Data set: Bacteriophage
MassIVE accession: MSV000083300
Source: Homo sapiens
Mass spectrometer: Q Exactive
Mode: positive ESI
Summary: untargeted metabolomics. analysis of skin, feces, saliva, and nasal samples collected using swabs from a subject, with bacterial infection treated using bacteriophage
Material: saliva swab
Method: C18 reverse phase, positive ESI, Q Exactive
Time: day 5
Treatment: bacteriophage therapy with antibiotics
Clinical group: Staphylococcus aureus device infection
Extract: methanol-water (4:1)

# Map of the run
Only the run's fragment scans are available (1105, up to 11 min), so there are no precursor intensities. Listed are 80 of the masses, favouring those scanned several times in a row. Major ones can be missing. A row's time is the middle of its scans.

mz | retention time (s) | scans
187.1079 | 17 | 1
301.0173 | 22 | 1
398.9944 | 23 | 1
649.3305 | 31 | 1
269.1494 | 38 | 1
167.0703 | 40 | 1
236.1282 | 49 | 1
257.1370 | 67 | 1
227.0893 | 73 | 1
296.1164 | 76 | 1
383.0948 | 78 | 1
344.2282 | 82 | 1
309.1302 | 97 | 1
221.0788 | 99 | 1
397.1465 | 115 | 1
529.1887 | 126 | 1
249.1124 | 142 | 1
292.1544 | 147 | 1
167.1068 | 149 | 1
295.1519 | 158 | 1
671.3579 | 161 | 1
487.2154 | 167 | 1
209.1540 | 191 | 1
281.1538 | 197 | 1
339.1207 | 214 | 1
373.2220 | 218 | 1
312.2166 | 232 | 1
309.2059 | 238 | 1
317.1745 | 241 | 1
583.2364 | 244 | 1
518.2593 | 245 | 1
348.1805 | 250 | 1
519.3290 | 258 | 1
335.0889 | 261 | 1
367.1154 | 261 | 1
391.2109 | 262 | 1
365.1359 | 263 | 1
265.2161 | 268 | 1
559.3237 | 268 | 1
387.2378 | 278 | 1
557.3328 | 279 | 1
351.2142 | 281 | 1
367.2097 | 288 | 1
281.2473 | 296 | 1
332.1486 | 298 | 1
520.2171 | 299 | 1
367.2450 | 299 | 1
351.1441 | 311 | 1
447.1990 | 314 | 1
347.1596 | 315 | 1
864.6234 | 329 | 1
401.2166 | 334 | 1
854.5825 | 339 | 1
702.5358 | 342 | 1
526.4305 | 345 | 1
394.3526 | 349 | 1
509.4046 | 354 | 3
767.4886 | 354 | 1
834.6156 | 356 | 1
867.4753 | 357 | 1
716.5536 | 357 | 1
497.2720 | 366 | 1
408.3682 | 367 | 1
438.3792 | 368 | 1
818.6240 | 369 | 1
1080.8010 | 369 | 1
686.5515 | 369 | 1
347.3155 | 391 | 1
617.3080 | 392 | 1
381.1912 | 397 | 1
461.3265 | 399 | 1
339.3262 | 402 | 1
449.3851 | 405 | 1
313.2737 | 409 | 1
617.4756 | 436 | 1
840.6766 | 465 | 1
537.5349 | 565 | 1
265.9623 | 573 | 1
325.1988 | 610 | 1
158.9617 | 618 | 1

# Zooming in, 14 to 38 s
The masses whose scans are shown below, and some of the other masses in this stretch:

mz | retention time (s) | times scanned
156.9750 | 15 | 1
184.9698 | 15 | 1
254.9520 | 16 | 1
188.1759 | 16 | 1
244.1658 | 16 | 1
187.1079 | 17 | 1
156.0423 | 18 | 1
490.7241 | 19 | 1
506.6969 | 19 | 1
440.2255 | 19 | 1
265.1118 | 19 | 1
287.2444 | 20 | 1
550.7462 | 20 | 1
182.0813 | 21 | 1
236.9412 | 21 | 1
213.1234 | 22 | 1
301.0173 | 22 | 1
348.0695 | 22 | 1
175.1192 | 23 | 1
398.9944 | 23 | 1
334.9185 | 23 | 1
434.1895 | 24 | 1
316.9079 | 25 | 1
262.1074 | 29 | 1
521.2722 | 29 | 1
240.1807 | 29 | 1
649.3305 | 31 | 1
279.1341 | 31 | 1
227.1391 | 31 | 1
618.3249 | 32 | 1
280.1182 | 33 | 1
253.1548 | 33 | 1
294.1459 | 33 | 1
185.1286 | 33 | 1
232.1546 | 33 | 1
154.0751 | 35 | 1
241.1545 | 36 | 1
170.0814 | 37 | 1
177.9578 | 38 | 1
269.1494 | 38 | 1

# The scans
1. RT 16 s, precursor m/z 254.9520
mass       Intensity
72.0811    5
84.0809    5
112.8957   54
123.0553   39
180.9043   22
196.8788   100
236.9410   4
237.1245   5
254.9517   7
Reads as inorganic or metal-containing ion.

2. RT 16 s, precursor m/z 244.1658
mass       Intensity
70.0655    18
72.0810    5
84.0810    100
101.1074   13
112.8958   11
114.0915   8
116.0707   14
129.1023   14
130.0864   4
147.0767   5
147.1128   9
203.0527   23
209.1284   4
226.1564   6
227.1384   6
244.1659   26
Tentatively Lysylproline, NCCCCC(N)C(=O)N1CCCC1C(=O)O or a related isomer (C11H21N3O3, [M+H]+). Likely class: Carboxylic acids and derivatives.
Annotated peaks:
- m/z 70.0655 C4H8N+
- m/z 72.0810 C4H10N+
- m/z 84.0810 C5H10N+
- m/z 101.1074 C5H13N2+
- m/z 114.0915 C6H12NO+
- m/z 116.0707 C5H10NO2+
- m/z 129.1023 C6H13N2O+
- m/z 130.0864 C6H12NO2+
- m/z 147.0767 C5H11N2O3+ (C6H11N lost)
- m/z 147.1128 C6H15N2O2+ (C5H7NO lost)
- m/z 209.1284 C11H17N2O2+ (H2O + NH3 lost)
- m/z 227.1384 C11H19N2O3+ (NH3 lost)
- m/z 244.1659 C11H22N3O3+ precursor

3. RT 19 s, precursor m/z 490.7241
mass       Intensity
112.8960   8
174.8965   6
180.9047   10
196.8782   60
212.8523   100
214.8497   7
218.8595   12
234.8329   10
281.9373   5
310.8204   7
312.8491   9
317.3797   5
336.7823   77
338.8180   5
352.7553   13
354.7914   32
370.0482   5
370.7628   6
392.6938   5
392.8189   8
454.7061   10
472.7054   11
Reads as inorganic or metal-containing ion.

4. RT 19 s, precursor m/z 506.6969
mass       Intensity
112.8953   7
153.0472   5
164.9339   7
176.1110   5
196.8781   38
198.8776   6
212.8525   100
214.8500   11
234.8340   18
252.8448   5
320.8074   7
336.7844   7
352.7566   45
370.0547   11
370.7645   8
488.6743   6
Reads as inorganic or metal-containing ion.

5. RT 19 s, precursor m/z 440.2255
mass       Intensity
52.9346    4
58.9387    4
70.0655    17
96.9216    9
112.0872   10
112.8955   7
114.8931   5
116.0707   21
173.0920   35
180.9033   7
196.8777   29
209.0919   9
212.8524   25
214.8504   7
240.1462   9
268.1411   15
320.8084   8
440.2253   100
Tentative composition C18H30N7O6+.
Annotated peaks:
- m/z 70.0655 C4H8N+
- m/z 112.0872 C5H10N3+
- m/z 116.0707 C5H10NO2+
- m/z 173.0920 C7H13N2O3+
- m/z 209.0919 C10H13N2O3+
- m/z 240.1462 C10H18N5O2+
- m/z 268.1411 C11H18N5O3+
- m/z 440.2253 C18H30N7O6+ precursor

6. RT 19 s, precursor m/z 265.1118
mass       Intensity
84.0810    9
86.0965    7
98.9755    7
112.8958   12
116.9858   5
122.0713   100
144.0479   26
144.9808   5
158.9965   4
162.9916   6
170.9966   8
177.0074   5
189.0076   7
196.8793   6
The ion is C12H17N4OS+. Likely class: Diazines. This scan alone may not settle the call.
Annotated peaks:
- m/z 84.0810 C5H10N+
- m/z 86.0965 C5H12N+
- m/z 122.0713 C6H8N3+
- m/z 144.0479 C6H10NOS+

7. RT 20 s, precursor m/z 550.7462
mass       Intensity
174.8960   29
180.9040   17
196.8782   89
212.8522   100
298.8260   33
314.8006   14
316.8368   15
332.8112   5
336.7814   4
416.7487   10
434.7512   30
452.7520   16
Reads as inorganic or metal-containing ion.

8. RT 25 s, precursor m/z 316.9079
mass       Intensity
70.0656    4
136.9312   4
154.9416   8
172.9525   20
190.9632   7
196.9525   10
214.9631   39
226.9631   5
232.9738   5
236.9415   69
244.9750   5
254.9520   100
Reads as inorganic or metal-containing ion.

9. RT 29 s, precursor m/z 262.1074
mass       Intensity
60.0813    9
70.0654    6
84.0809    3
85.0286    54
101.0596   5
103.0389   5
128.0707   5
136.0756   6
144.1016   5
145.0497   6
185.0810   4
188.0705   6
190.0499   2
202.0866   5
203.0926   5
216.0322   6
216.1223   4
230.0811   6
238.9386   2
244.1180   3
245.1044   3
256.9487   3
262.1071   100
The ion is C14H16NO4+.
Annotated peaks:
- m/z 60.0813 C3H10N+
- m/z 70.0654 C4H8N+
- m/z 84.0809 C5H10N+
- m/z 85.0286 C4H5O2+
- m/z 101.0596 C5H9O2+
- m/z 103.0389 C4H7O3+
- m/z 128.0707 C6H10NO2+
- m/z 136.0756 C8H10NO+
- m/z 145.0497 C6H9O4+
- m/z 185.0810 C9H13O4+ (C5H3N lost)
- m/z 188.0705 C11H10NO2+ (C3H6O2 lost)
- m/z 190.0499 C10H8NO3+ (C4H8O lost)
- m/z 202.0866 C12H12NO2+ (C2H4O2 lost)
- m/z 230.0811 C13H12NO3+ (CH4O lost)
- m/z 262.1071 C14H16NO4+ precursor

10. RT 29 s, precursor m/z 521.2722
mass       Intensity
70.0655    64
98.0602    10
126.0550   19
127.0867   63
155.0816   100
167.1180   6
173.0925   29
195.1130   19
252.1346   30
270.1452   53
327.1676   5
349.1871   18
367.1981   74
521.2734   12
C24H37N6O7+; most likely C24H36N6O7 as [M+H]+. No structure assigned. Likely class: Polypeptides.
Annotated peaks:
- m/z 70.0655 C4H8N+
- m/z 98.0602 C5H8NO+
- m/z 126.0550 C6H8NO2+
- m/z 127.0867 C6H11N2O+
- m/z 155.0816 C7H11N2O2+
- m/z 167.1180 C9H15N2O+
- m/z 173.0925 C7H13N2O3+
- m/z 195.1130 C10H15N2O2+
- m/z 252.1346 C12H18N3O3+
- m/z 270.1452 C12H20N3O4+
- m/z 349.1871 C17H25N4O4+
- m/z 367.1981 C17H27N4O5+
- m/z 521.2734 C24H37N6O7+ precursor
Possible structures for C24H36N6O7 [M+H]+ (probability):
- NCC(=O)N1CCCC1C(=O)N1CCCC1C(=O)N1CCCC1C(=O)N1CCCC1C(=O)NCC(=O)O (in silico) (19%)
- O=C(NCC(=O)N1CCCC1C(=O)N1CCCC1C(=O)NCC(=O)N1CCCC1C(=O)O)C1CCCN1 (11%)
- none of these (70%)

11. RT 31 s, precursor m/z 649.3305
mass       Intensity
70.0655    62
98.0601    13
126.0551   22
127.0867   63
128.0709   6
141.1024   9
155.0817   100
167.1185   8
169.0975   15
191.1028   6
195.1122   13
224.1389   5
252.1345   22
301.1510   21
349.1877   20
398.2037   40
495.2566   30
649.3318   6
C29H45N8O9+; most likely C29H44N8O9 as [M+H]+. No structure assigned. Likely class: Polypeptides.
Annotated peaks:
- m/z 70.0655 C4H8N+
- m/z 98.0601 C5H8NO+
- m/z 126.0551 C6H8NO2+
- m/z 127.0867 C6H11N2O+
- m/z 128.0709 C6H10NO2+
- m/z 141.1024 C7H13N2O+
- m/z 155.0817 C7H11N2O2+
- m/z 167.1185 C9H15N2O+
- m/z 169.0975 C8H13N2O2+
- m/z 191.1028 C7H15N2O4+
- m/z 195.1122 C10H15N2O2+
- m/z 224.1389 C11H18N3O2+
- m/z 252.1345 C12H18N3O3+
- m/z 398.2037 C17H28N5O6+
- m/z 495.2566 C22H35N6O7+
- m/z 649.3318 C29H45N8O9+ precursor

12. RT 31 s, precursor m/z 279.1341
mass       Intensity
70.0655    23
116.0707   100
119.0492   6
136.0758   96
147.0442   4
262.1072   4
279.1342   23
Neutral formula C14H18N2O4 ([M+H]+); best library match tyrosyl-proline, SMILES NC(Cc1ccc(O)cc1)C(=O)N1CCCC1C(=O)O. Class: Organic acids and derivatives > Carboxylic acids and derivatives.
Annotated peaks:
- m/z 70.0655 C4H8N+ pyrrolinium (proline/pyrrolidine immonium)
- m/z 116.0707 C5H10NO2+ (piece *N1CCCC1C(=O)O)
- m/z 119.0492 C8H7O+
- m/z 136.0758 C8H10NO+ tyrosine immonium
- m/z 147.0442 C9H7O2+
- m/z 262.1072 C14H16NO4+ (NH3 lost)
- m/z 279.1342 C14H19N2O4+ precursor

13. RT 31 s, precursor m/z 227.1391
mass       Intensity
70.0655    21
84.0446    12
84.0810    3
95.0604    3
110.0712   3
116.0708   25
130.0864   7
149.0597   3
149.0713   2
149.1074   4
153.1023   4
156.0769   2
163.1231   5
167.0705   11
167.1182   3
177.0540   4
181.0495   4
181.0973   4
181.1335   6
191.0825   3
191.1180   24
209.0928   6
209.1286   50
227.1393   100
C11H19N2O3+; most likely C11H18N2O3 as [M+H]+. No structure assigned.
Annotated peaks:
- m/z 70.0655 C4H8N+
- m/z 84.0446 C4H6NO+
- m/z 84.0810 C5H10N+
- m/z 95.0604 C5H7N2+
- m/z 116.0708 C5H10NO2+
- m/z 130.0864 C6H12NO2+ (C5H7NO lost)
- m/z 149.0597 C9H9O2+
- m/z 149.0713 C8H9N2O+
- m/z 149.1074 C9H13N2+ (C2H6O3 lost)
- m/z 153.1023 C8H13N2O+ (C3H6O2 lost)
- m/z 163.1231 C10H15N2+ (CH2O2 + H2O lost)
- m/z 167.0705 C9H11O3+ (C2H8N2 lost)
- m/z 167.1182 C9H15N2O+ (C2H4O2 lost)
- m/z 181.0973 C9H13N2O2+ (C2H6O lost)
- m/z 181.1335 C10H17N2O+ (CH2O2 lost)
- m/z 191.1180 C11H15N2O+ (2 H2O lost)
- m/z 209.1286 C11H17N2O2+ (H2O lost)
- m/z 227.1393 C11H19N2O3+ precursor

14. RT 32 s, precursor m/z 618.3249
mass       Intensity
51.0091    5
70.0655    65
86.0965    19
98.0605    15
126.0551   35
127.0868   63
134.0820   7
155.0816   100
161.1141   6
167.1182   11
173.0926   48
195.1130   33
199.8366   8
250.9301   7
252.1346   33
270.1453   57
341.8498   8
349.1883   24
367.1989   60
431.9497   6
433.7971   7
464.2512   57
C29H44N7O8+; most likely C29H43N7O8 as [M+H]+. No structure assigned. Likely class: Polypeptides.
Annotated peaks:
- m/z 70.0655 C4H8N+
- m/z 86.0965 C5H12N+
- m/z 98.0605 C5H8NO+
- m/z 126.0551 C6H8NO2+
- m/z 127.0868 C6H11N2O+
- m/z 134.0820 C5H12NO3+
- m/z 155.0816 C7H11N2O2+
- m/z 167.1182 C9H15N2O+
- m/z 173.0926 C7H13N2O3+
- m/z 195.1130 C10H15N2O2+
- m/z 252.1346 C12H18N3O3+
- m/z 349.1883 C17H25N4O4+
- m/z 367.1989 C17H27N4O5+
- m/z 464.2512 C22H34N5O6+
Possible structures for C29H43N7O8 [M+H]+ (probability):
- NCC(=O)N1CCCC1C(=O)N1CCCC1C(=O)N1CCCC1C(=O)N1CCCC1C(=O)N1CCCC1C(=O)NCC(=O)O (in silico) (20%)
- none of these (80%)

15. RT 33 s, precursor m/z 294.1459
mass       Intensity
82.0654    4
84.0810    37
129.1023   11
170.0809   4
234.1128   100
By mass alone: 129.1023 C6H13N2O+, 84.0810 C5H10N+. Commonly read as 84.0810 (lysine or pipecolate immonium), though other structures fit. Ranked ion formulas (unconfirmed): C14H20N3O4+, score 0.19.

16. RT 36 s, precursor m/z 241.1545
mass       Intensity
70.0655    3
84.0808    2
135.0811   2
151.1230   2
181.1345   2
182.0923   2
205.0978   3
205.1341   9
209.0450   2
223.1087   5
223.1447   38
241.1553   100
The ion is C12H21N2O3+.
Annotated peaks:
- m/z 70.0655 C4H8N+
- m/z 84.0808 C5H10N+
- m/z 135.0811 C9H11O+
- m/z 151.1230 C9H15N2+ (C3H6O3 lost)
- m/z 181.1345 C10H17N2O+ (C2H4O2 lost)
- m/z 205.1341 C12H17N2O+ (2 H2O lost)
- m/z 223.1447 C12H19N2O2+ (H2O lost)
- m/z 241.1553 C12H21N2O3+ precursor

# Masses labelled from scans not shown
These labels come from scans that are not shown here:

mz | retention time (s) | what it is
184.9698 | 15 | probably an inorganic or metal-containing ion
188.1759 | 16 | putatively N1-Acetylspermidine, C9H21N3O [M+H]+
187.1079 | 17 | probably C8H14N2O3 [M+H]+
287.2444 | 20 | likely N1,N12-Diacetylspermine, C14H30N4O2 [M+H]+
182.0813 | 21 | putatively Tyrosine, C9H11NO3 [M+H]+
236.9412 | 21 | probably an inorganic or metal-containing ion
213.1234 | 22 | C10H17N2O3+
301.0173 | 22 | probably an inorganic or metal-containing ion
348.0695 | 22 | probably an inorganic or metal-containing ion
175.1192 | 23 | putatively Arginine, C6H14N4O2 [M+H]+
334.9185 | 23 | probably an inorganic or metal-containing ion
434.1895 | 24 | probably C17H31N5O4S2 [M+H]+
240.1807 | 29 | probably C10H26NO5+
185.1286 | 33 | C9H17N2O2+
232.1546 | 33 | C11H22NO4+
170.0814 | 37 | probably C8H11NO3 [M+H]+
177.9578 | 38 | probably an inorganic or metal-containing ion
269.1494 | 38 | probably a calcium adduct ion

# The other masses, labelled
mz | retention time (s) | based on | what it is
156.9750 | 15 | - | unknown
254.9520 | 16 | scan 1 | probably an inorganic or metal-containing ion
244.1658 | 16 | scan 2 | tentatively Lysylproline or an isomer, C11H21N3O3 [M+H]+
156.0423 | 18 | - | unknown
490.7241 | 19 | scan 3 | probably an inorganic or metal-containing ion
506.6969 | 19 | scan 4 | probably an inorganic or metal-containing ion
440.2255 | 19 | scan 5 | tentatively C18H30N7O6+
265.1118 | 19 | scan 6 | probably C12H17N4OS+
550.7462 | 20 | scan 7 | probably an inorganic or metal-containing ion
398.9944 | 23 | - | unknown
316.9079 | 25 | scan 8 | probably an inorganic or metal-containing ion
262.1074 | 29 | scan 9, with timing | probably [M+H-NH3]+ of the molecule that gives 279.1341 (putatively tyrosyl-proline)
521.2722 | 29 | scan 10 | probably C24H36N6O7 [M+H]+
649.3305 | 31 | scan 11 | probably C29H44N8O9 [M+H]+
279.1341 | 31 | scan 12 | putatively tyrosyl-proline, C14H18N2O4 [M+H]+
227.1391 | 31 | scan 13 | probably C11H18N2O3 [M+H]+
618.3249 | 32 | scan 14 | probably C29H43N7O8 [M+H]+
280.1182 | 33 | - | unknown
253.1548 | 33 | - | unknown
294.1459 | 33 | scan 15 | unknown
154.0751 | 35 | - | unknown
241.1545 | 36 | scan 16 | C12H21N2O3+

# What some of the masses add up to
- At 31 s, 2 masses probably come from one molecule, putatively tyrosyl-proline (C14H18N2O4): 279.1341 [M+H]+ and 262.1074 [M+H-NH3]+.